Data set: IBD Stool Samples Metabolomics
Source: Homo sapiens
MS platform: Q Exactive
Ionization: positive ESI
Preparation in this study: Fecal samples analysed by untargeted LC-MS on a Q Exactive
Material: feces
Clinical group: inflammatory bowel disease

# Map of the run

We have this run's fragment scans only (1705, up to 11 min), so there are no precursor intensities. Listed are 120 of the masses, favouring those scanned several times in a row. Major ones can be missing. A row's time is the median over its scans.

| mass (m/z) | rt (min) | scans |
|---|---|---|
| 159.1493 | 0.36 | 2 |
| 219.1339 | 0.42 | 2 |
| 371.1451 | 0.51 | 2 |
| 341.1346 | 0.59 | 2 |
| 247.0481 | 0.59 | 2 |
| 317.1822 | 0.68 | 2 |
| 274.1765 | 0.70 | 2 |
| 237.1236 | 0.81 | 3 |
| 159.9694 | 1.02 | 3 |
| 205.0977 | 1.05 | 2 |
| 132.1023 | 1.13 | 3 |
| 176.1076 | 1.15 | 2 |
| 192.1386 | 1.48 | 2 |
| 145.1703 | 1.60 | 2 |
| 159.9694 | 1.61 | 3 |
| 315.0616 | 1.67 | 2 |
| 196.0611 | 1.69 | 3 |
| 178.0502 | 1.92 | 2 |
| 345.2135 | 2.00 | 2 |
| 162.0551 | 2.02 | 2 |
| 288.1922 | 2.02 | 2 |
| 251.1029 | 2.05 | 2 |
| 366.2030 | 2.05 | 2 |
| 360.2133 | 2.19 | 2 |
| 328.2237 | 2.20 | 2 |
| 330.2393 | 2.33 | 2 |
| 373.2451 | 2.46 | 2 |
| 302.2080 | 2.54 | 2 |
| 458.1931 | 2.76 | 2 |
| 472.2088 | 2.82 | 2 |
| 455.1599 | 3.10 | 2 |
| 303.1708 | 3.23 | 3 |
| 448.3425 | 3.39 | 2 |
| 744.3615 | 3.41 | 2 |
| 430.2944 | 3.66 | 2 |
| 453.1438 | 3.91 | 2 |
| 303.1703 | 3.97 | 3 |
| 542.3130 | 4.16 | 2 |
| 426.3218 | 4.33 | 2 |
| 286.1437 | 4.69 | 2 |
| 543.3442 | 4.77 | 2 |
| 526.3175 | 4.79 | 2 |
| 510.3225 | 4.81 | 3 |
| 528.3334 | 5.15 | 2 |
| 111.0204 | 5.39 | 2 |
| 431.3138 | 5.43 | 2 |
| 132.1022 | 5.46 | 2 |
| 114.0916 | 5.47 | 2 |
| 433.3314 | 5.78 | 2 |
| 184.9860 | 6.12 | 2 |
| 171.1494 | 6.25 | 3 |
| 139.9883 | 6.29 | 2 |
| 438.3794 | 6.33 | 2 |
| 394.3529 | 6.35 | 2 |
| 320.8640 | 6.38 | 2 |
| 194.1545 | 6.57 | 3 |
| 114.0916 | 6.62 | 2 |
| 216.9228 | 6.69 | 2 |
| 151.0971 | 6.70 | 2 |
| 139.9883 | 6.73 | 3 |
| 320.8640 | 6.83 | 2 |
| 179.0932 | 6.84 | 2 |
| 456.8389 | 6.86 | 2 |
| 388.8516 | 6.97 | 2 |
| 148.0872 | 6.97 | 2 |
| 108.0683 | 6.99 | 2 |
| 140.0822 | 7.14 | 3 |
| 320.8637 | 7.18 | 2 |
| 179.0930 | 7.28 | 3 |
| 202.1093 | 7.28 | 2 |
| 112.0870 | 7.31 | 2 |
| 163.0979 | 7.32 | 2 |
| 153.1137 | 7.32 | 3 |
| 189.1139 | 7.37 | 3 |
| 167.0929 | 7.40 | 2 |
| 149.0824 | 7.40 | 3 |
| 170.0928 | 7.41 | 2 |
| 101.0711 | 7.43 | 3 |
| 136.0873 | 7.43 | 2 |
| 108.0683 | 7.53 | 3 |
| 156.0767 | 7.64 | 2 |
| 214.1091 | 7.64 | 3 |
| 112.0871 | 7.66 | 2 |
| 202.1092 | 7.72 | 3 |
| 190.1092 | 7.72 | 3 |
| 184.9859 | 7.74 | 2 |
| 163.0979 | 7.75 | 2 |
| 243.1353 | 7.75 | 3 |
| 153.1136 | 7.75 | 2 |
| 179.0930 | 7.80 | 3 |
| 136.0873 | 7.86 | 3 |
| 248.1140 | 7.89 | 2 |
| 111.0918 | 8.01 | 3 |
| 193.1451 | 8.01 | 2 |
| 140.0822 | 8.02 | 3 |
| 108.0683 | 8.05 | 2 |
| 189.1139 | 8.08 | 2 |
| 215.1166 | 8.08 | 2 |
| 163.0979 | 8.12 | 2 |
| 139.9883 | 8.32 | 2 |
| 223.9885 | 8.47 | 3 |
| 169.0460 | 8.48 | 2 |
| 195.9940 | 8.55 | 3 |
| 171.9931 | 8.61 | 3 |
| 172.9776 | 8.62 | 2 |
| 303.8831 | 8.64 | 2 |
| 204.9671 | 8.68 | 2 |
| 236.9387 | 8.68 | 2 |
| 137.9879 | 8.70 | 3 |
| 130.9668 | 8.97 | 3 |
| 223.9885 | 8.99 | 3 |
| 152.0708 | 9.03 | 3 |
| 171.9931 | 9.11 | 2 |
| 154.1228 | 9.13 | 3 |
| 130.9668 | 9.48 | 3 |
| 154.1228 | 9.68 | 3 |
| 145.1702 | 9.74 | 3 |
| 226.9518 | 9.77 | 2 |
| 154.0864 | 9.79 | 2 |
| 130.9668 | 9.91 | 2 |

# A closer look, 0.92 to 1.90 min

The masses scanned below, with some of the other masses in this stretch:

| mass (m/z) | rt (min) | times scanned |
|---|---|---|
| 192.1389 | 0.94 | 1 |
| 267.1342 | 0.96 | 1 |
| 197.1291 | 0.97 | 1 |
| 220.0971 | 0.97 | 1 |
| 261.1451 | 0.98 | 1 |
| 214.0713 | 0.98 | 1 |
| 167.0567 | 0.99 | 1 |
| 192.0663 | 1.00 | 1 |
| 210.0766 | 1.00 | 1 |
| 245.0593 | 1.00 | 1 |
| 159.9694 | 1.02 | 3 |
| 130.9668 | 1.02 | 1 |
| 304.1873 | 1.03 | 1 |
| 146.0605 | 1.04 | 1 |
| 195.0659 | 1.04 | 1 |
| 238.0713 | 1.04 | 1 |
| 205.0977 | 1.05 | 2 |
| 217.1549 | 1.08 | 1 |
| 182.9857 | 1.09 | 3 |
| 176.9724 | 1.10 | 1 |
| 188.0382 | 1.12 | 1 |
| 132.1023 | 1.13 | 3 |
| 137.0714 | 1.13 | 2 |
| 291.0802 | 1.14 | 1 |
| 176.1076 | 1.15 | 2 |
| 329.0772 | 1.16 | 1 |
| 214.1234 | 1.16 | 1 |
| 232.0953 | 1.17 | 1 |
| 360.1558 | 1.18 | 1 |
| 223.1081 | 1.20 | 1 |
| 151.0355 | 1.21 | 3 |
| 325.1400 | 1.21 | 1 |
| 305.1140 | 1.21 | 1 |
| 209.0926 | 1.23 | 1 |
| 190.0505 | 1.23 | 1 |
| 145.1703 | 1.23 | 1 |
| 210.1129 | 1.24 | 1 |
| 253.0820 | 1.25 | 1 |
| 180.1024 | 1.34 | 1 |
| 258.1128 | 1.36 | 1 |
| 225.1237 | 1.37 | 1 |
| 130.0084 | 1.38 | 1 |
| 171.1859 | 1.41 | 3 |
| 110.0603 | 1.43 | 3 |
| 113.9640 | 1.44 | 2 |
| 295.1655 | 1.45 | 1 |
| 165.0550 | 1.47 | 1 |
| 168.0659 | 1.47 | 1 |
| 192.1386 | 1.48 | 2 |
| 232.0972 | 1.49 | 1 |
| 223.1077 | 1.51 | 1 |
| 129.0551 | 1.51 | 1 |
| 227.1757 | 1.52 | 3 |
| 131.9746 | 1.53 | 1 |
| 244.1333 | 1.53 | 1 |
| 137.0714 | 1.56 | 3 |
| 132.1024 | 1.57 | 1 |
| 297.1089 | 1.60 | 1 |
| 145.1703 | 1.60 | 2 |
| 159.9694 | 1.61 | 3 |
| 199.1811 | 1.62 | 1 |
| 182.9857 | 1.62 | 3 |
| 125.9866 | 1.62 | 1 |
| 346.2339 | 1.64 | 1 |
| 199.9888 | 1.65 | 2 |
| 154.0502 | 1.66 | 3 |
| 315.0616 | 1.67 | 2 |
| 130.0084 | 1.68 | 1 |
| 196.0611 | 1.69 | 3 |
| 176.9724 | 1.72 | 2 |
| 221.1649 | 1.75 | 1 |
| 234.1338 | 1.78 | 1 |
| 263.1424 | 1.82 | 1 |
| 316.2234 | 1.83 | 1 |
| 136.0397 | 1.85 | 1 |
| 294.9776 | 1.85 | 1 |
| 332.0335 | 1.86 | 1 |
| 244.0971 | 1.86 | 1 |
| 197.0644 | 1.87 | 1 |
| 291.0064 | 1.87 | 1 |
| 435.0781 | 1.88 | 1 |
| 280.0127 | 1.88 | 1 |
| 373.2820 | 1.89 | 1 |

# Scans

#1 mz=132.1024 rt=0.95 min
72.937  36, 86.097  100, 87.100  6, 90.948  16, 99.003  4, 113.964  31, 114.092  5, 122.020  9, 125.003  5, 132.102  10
Likely formula C6H13NO2 ([M+H]+, ion C6H14NO2+). Class: Carboxylic acids and derivatives.
Peaks: 86.097: C5H12N+ (CH2O2 lost) | 114.092: C6H12NO+ (H2O lost) | 132.102: C6H14NO2+ precursor
Possible structures for C6H13NO2 [M+H]+ (probability): Leucine, CC(C)CC(N)C(=O)O, p=14% | Isoleucine, CCC(C)C(N)C(=O)O, p=12% | Norleucine, CCCCC(N)C(=O)O, p=5% | none of these, p=69%

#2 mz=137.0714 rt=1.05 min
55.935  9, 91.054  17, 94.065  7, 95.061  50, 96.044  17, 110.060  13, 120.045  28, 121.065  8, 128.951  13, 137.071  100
Ion formula C7H9N2O+; adduct and structure open.
Peaks: 94.065: C6H8N+ (HNCO lost) | 95.061: C5H7N2+ (C2H2O lost) | 96.044: C5H6NO+ (C2H3N lost) | 110.060: C6H8NO+ (HCN lost) | 120.045: C7H6NO+ (NH3 lost) | 137.071: C7H9N2O+ precursor

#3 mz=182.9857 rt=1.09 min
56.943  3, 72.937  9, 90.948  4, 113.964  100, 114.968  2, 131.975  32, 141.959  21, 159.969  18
Reads as inorganic or metal-containing ion.

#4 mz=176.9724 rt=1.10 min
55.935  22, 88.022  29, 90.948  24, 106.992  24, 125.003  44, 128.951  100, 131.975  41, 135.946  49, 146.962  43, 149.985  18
Reads as inorganic or metal-containing ion.

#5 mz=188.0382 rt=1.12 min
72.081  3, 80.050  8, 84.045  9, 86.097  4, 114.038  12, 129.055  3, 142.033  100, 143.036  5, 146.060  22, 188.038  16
Tentatively O=C(O)C1CSC2CCC(=O)N21 (C7H9NO3S, [M+H]+).
Peaks: 80.050: C5H6N+ (C2H4O3S lost) | 84.045: C4H6NO+ (C3H4O2S lost) | 114.038: C5H8NS+ (C2H2O3 lost) | 142.033: C6H8NOS+ (CH2O2 lost) | 188.038: C7H10NO3S+ precursor
Possible structures for C7H9NO3S [M+H]+ (probability): O=C(O)C1CSC2CCC(=O)N21, p=57% | none of these, p=43%

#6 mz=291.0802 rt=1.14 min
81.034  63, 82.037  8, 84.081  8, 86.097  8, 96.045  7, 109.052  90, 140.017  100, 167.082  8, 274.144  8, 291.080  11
Candidate ion formulas, none certain: C14H15N2O3S+ 0.84. The first would be C14H14N2O3S as [M+H]+. Under C14H15N2O3S+: fragment formulas: 167.082 C8H11N2O2+, 140.017 C6H6NOS+, 96.045 C5H6NO+, 84.081 C5H10N+, 81.034 C5H5O+. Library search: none.

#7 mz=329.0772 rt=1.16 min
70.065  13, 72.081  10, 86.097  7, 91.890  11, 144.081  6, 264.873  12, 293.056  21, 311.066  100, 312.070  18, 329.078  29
Likely formula C16H12N2O6 ([M+H]+, ion C16H13N2O6+).
Peaks: 144.081: C10H10N+ (C6H3NO6 lost) | 293.056: C16H9N2O4+ (2 H2O lost) | 311.066: C16H11N2O5+ (H2O lost) | 329.078: C16H13N2O6+ precursor
Possible structures for C16H12N2O6 [M+H]+ (probability): Actinocin, Cc1c2oc3c(C)ccc(C(=O)O)c3nc-2c(C(=O)O)c(N)c1=O, p=16% | O=C(O)c1cccc(N=CC=Nc2cccc(C(=O)O)c2O)c1O, p=10% | O=C(O)c1cc(N=CC=Nc2ccc(O)c(C(=O)O)c2)ccc1O, p=5% | O=C(O)c1ccc(N=CC=Nc2ccc(C(=O)O)c(O)c2)cc1O, p=4% | none of these, p=65%

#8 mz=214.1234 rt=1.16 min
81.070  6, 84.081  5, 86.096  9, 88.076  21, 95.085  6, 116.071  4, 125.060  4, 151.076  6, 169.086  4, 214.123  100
Small ions: 95.085 C7H11+, 81.070 C6H9+. No formula scored well. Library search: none.

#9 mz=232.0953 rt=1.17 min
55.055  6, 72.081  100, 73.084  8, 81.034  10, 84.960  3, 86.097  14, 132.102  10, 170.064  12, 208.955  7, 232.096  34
Small ions: 86.097 C5H12N+, 81.034 C5H5O+, 72.081 C4H10N+, 55.055 C4H7+. No formula scored well. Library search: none.

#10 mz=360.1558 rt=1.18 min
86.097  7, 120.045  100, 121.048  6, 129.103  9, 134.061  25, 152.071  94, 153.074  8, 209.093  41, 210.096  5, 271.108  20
Likely formula C18H21N3O5 ([M+H]+, ion C18H22N3O5+).
Peaks: 86.097: C5H12N+ | 120.045: C7H6NO+ | 129.103: C6H13N2O+ | 134.061: C8H8NO+ | 152.071: C8H10NO2+ | 209.093: C10H13N2O3+ (C8H9NO2 lost) | 271.108: C15H15N2O3+ (C3H7NO2 lost)

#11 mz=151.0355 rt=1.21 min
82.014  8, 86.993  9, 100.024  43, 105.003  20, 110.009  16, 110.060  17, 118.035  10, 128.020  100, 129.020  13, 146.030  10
Reads as magnesium adduct ion (MgC5H7N2O2+).

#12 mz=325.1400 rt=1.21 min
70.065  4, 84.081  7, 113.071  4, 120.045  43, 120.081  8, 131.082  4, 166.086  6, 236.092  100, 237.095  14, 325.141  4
Likely formula C15H20N2O6 ([M+H]+, ion C15H21N2O6+).
Peaks: 84.081: C5H10N+ | 120.045: C7H6NO+ | 120.081: C8H10N+ | 166.086: C9H12NO2+ (C6H9NO4 lost) | 236.092: C12H14NO4+ (C3H7NO2 lost) | 325.141: C15H21N2O6+ precursor

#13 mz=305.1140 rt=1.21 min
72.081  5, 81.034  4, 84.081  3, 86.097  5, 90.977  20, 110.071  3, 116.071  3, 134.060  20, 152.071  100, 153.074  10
Ion formula probably C15H17N2O5+.
Peaks: 72.081: C4H10N+ | 86.097: C5H12N+ | 134.060: C8H8NO+ (C7H9NO4 lost) | 152.071: C8H10NO2+ (C7H7NO3 lost)
Possible structures for C15H16N2O5 [M+H]+ (probability): Cc1ncc(CO)c(CNc2cc(C(=O)O)ccc2O)c1O (in silico), p=10% | none of these, p=90%

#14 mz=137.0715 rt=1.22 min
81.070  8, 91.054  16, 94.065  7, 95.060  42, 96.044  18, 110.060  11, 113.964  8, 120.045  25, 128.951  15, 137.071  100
Ion formula C7H9N2O+; adduct and structure open.
Peaks: 81.070: C6H9+ (CN2O lost) | 94.065: C6H8N+ (HNCO lost) | 95.060: C5H7N2+ (C2H2O lost) | 96.044: C5H6NO+ (C2H3N lost) | 110.060: C6H8NO+ (HCN lost) | 120.045: C7H6NO+ (NH3 lost) | 137.071: C7H9N2O+ precursor

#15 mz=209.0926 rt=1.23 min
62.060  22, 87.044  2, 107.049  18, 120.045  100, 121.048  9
Ion formula C10H13N2O3+; adduct and structure open.
Peaks: 62.060: C2H8NO+ (C8H5NO2 lost) | 107.049: C7H7O+ (C3H6N2O2 lost) | 120.045: C7H6NO+ (C3H7NO2 lost)
Possible structures for C10H12N2O3 [M+H]+ (probability): 2-[(4-aminobenzoyl)amino]propanoic acid, CC(NC(=O)c1ccc(N)cc1)C(=O)O, p=8% | 4-Aminobenzoyl-(beta)-alanine, Nc1ccc(C(=O)NCCC(=O)O)cc1, p=8% | none of these, p=84%

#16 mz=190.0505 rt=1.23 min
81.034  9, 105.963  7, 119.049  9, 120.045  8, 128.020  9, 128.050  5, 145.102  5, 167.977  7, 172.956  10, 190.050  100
Ion formula probably C10H8NO3+. This scan alone may not settle the call.

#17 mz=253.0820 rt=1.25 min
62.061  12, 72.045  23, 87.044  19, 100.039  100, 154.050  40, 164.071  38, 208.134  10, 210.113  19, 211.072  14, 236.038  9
Likely formula C11H12N2O5 ([M+H]+, ion C11H13N2O5+).
Peaks: 62.061: C2H8NO+ (C9H5NO4 lost) | 72.045: C3H6NO+ (C8H7NO4 lost) | 87.044: C4H7O2+ (C7H6N2O3 lost) | 100.039: C4H6NO2+ (C7H7NO3 lost) | 154.050: C7H8NO3+ (C4H5NO2 lost) | 164.071: C9H10NO2+ (C2H3NO3 lost) | 211.072: C9H11N2O4+ (C2H2O lost)

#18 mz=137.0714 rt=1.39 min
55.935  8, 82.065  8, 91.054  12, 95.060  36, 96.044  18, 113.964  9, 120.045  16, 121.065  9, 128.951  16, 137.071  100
Ion formula C7H9N2O+; adduct and structure open.
Peaks: 82.065: C5H8N+ (C2HNO lost) | 95.060: C5H7N2+ (C2H2O lost) | 96.044: C5H6NO+ (C2H3N lost) | 120.045: C7H6NO+ (NH3 lost) | 137.071: C7H9N2O+ precursor

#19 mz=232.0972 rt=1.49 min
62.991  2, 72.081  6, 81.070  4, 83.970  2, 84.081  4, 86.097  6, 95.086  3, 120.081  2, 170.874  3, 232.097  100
Ion formula probably C13H14NO3+. This scan alone may not settle the call.

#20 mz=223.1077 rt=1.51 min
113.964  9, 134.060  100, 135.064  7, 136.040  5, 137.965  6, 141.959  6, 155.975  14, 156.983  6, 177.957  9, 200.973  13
Ion formula probably C11H15N2O3+.
Peaks: 134.060: C8H8NO+ (C3H7NO2 lost) | 136.040: C7H6NO2+ (C4H9NO lost)

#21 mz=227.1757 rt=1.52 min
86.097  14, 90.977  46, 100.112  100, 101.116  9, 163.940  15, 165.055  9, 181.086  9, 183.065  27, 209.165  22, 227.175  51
Ion formula probably C12H23N2O2+.
Peaks: 86.097: C5H12N+ (C7H11NO2 lost) | 100.112: C6H14N+ (C6H9NO2 lost) | 209.165: C12H21N2O+ (H2O lost) | 227.175: C12H23N2O2+ precursor
Possible structures for C12H22N2O2 [M+H]+ (probability): 1,8-diazacyclotetradecane-2,7-dione, O=C1CCCCC(=O)NCCCCCCN1, p=23% | none of these, p=77%

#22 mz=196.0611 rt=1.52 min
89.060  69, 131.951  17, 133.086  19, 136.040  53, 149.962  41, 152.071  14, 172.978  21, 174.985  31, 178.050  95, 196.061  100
[M+H]+ of C9H9NO4, probably N-Acetyl Mesalazine, CC(=O)Nc1ccc(O)c(C(=O)O)c1.

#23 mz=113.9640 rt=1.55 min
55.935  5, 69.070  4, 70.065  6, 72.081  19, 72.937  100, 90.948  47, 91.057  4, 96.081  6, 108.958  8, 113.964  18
Reads as iron adduct ion (FeC2H4NO+).

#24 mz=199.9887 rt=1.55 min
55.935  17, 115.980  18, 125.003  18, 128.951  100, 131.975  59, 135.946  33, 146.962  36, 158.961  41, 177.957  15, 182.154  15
Reads as inorganic or metal-containing ion.

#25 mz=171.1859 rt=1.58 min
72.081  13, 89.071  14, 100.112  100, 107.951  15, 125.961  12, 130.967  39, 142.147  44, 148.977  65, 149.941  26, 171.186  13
Likely formula C10H22N2 ([M+H]+, ion C10H23N2+).

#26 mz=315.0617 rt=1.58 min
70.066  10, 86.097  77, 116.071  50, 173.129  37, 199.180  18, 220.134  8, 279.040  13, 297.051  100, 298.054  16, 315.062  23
Likely formula C15H10N2O6 ([M+H]+, ion C15H11N2O6+).

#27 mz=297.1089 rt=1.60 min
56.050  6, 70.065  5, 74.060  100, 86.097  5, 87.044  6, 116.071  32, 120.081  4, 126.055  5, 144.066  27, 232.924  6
Likely formula C13H16N2O6 ([M+H]+, ion C13H17N2O6+).
Peaks: 56.050: C3H6N+ | 70.065: C4H8N+ | 74.060: C3H8NO+ | 86.097: C5H12N+ | 87.044: C4H7O2+ | 116.071: C5H10NO2+ (C8H7NO4 lost) | 120.081: C8H10N+ (C5H7NO6 lost) | 126.055: C6H8NO2+ (C7H9NO4 lost) | 144.066: C6H10NO3+ (C7H7NO3 lost)

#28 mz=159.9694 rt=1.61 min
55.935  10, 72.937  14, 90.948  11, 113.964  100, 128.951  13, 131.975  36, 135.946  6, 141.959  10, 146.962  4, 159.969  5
Reads as inorganic or metal-containing ion.

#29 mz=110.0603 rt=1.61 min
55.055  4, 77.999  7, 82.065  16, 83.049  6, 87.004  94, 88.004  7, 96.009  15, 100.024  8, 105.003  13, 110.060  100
Ion formula probably C6H8NO+. This scan alone may not settle the call. Much of the strong signal is not assigned to this ion.

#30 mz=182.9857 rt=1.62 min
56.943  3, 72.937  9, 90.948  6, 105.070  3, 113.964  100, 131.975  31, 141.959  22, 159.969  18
Reads as inorganic or metal-containing ion.

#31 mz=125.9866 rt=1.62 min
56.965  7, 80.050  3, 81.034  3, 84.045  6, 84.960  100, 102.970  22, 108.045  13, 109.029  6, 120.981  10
Reads as calcium adduct ion (CaC3H4NO2+).

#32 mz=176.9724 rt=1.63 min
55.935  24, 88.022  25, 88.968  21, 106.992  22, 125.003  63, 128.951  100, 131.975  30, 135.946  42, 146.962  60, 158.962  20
Reads as inorganic or metal-containing ion.

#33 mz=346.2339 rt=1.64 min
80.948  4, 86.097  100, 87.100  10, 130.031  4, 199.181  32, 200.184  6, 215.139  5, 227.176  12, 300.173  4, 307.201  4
Likely formula C16H31N3O5 ([M+H]+, ion C16H32N3O5+).
Peaks: 86.097: C5H12N+ | 199.181: C11H23N2O+ (C5H9NO4 lost) | 215.139: C10H19N2O3+ (C6H13NO2 lost) | 227.176: C12H23N2O2+ (C4H9NO3 lost)

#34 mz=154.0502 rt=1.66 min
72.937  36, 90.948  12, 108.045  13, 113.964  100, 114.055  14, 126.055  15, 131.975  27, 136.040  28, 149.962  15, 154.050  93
Likely formula C7H7NO3 ([M+H]+, ion C7H8NO3+).

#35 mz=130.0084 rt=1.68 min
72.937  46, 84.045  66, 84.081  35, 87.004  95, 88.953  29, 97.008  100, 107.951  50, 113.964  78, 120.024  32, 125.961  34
No formula scored well. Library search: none.

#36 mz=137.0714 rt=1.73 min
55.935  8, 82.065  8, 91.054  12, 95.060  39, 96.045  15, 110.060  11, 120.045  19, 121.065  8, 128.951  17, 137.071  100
Ion formula C7H9N2O+; adduct and structure open.
Peaks: 82.065: C5H8N+ (C2HNO lost) | 95.060: C5H7N2+ (C2H2O lost) | 96.045: C5H6NO+ (C2H3N lost) | 110.060: C6H8NO+ (HCN lost) | 120.045: C7H6NO+ (NH3 lost) | 137.071: C7H9N2O+ precursor

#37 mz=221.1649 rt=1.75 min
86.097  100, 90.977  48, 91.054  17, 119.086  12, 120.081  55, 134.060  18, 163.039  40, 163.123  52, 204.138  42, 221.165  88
Likely formula C13H20N2O ([M+H]+, ion C13H21N2O+).
Peaks: 86.097: C5H12N+ (C8H9NO lost) | 91.054: C7H7+ (C6H14N2O lost) | 119.086: C9H11+ (C4H10N2O lost) | 120.081: C8H10N+ (C5H11NO lost) | 134.060: C8H8NO+ (C5H13N lost) | 163.123: C10H15N2+ (C3H6O lost) | 204.138: C13H18NO+ (NH3 lost) | 221.165: C13H21N2O+ precursor
Possible structures for C13H20N2O [M+H]+ (probability): N-(5-aminopentyl)-2-phenylacetamide, NCCCCCNC(=O)Cc1ccccc1 (in silico), p=20% | none of these, p=80%

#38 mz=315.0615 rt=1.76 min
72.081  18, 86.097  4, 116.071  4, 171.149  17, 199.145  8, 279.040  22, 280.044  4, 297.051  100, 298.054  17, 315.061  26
Likely formula C15H10N2O6 ([M+H]+, ion C15H11N2O6+).
Peaks: 297.051: C15H9N2O5+ (H2O lost) | 315.061: C15H11N2O6+ precursor

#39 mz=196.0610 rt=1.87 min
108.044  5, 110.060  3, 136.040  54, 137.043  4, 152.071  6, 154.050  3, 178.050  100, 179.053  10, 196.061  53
Likely formula C9H9NO4 ([M+H]+, ion C9H10NO4+).
Peaks: 108.044: C6H6NO+ (C3H4O3 lost) | 136.040: C7H6NO2+ (C2H4O2 lost) | 152.071: C8H10NO2+ (CO2 lost) | 178.050: C9H8NO3+ (H2O lost) | 196.061: C9H10NO4+ precursor

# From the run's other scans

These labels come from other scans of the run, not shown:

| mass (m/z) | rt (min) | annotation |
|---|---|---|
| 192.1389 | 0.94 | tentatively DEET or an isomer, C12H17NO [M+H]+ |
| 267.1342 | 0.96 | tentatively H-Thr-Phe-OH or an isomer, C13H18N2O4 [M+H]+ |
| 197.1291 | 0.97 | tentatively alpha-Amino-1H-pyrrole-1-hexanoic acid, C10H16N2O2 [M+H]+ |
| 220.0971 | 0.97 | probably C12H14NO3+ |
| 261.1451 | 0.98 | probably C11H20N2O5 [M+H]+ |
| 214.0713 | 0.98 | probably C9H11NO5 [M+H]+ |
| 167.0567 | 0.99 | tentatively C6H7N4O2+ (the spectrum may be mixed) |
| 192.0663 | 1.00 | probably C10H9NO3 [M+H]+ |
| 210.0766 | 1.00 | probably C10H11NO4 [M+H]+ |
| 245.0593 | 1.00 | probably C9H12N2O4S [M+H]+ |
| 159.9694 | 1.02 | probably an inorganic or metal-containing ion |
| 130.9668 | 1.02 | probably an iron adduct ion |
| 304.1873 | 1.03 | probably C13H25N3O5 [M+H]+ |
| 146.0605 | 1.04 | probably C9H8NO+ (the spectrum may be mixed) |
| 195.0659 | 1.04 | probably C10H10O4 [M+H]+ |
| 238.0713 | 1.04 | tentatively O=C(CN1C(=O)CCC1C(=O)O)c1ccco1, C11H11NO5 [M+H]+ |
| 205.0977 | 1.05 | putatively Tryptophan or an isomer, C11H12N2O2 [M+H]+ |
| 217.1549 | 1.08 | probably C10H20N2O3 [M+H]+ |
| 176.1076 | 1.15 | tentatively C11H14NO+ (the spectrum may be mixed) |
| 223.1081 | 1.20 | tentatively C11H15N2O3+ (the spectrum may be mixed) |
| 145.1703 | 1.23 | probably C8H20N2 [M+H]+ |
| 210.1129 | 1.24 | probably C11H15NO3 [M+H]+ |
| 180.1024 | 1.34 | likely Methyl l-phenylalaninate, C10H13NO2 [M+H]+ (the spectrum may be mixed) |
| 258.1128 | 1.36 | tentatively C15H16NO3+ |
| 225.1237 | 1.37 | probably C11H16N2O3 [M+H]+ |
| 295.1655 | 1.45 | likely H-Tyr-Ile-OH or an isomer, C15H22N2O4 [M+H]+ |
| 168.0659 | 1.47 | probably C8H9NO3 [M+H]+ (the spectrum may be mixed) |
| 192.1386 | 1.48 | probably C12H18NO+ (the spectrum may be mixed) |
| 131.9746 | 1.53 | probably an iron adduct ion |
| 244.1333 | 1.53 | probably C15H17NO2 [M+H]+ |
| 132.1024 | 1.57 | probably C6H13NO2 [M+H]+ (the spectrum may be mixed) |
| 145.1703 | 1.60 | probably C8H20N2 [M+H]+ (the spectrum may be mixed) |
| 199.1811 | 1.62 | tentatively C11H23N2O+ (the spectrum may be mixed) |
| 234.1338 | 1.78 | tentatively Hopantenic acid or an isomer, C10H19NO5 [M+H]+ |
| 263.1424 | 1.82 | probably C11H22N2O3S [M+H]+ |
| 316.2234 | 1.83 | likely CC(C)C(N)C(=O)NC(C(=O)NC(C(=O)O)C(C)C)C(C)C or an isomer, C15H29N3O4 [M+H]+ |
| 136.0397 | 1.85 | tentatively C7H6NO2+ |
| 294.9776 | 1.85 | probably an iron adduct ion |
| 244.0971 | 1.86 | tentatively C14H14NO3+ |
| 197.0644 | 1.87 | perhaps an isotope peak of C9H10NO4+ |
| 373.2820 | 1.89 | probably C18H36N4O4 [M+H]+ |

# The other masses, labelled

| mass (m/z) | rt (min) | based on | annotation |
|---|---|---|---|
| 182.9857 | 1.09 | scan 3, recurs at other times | probably an inorganic or metal-containing ion (perhaps background, or a peak's tail) |
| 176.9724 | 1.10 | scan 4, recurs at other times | probably an inorganic or metal-containing ion (perhaps background, or a peak's tail) |
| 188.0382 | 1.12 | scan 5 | tentatively O=C(O)C1CSC2CCC(=O)N21, C7H9NO3S [M+H]+ |
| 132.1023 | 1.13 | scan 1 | probably C6H13NO2 [M+H]+ |
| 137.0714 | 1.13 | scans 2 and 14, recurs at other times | C7H9N2O+ (perhaps background, or a peak's tail) |
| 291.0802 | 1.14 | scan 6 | not assigned |
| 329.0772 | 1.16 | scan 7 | probably C16H12N2O6 [M+H]+ |
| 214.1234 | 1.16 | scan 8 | not assigned |
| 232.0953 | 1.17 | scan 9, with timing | probably [M+Na]+ of the molecule that gives 210.1129 (C11H15NO3) |
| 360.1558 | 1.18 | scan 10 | probably C18H21N3O5 [M+H]+ |
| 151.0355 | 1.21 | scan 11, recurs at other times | probably a magnesium adduct ion (perhaps background, or a peak's tail) |
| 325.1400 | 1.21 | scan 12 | probably C15H20N2O6 [M+H]+ |
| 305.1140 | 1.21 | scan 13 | tentatively C15H17N2O5+ |
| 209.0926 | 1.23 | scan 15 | C10H13N2O3+ |
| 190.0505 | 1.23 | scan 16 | tentatively C10H8NO3+ |
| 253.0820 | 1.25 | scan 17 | probably C11H12N2O5 [M+H]+ |
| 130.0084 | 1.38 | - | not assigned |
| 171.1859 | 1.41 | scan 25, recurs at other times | probably C10H22N2 [M+H]+ (perhaps background, or a peak's tail) |
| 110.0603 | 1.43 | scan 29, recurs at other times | tentatively C6H8NO+ (the spectrum may be mixed) (perhaps background, or a peak's tail) |
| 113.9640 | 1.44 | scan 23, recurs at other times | probably an iron adduct ion (perhaps background, or a peak's tail) |
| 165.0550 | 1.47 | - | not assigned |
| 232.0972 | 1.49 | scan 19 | tentatively C13H14NO3+ |
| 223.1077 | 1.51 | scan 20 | tentatively C11H15N2O3+ |
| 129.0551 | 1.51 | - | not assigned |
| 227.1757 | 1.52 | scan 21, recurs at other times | tentatively C12H23N2O2+ (perhaps background, or a peak's tail) |
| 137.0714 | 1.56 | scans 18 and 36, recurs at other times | C7H9N2O+ (perhaps background, or a peak's tail) |
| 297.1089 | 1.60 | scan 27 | probably C13H16N2O6 [M+H]+ |
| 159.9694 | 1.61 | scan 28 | probably an inorganic or metal-containing ion |
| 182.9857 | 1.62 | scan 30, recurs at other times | probably an inorganic or metal-containing ion (perhaps background, or a peak's tail) |
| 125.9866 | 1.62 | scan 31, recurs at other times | probably a calcium adduct ion (perhaps background, or a peak's tail) |
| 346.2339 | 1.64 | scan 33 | probably C16H31N3O5 [M+H]+ |
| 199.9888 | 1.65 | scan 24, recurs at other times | probably an inorganic or metal-containing ion (perhaps background, or a peak's tail) |
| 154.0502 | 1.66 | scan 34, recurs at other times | probably C7H7NO3 [M+H]+ (perhaps background, or a peak's tail) |
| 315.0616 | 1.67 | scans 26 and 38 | probably C15H10N2O6 [M+H]+ |
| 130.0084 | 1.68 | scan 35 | not assigned |
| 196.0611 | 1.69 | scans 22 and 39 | likely N-Acetyl Mesalazine, C9H9NO4 [M+H]+ |
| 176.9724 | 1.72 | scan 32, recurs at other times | probably an inorganic or metal-containing ion (perhaps background, or a peak's tail) |
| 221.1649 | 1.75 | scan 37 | probably C13H20N2O [M+H]+ |
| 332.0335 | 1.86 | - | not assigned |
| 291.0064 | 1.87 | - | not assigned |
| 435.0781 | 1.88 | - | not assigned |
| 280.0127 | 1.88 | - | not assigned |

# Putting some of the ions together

- At 1.24 min, 2 masses probably come from one molecule, C11H15NO3: 210.1129 [M+H]+ and 232.0953 [M+Na]+.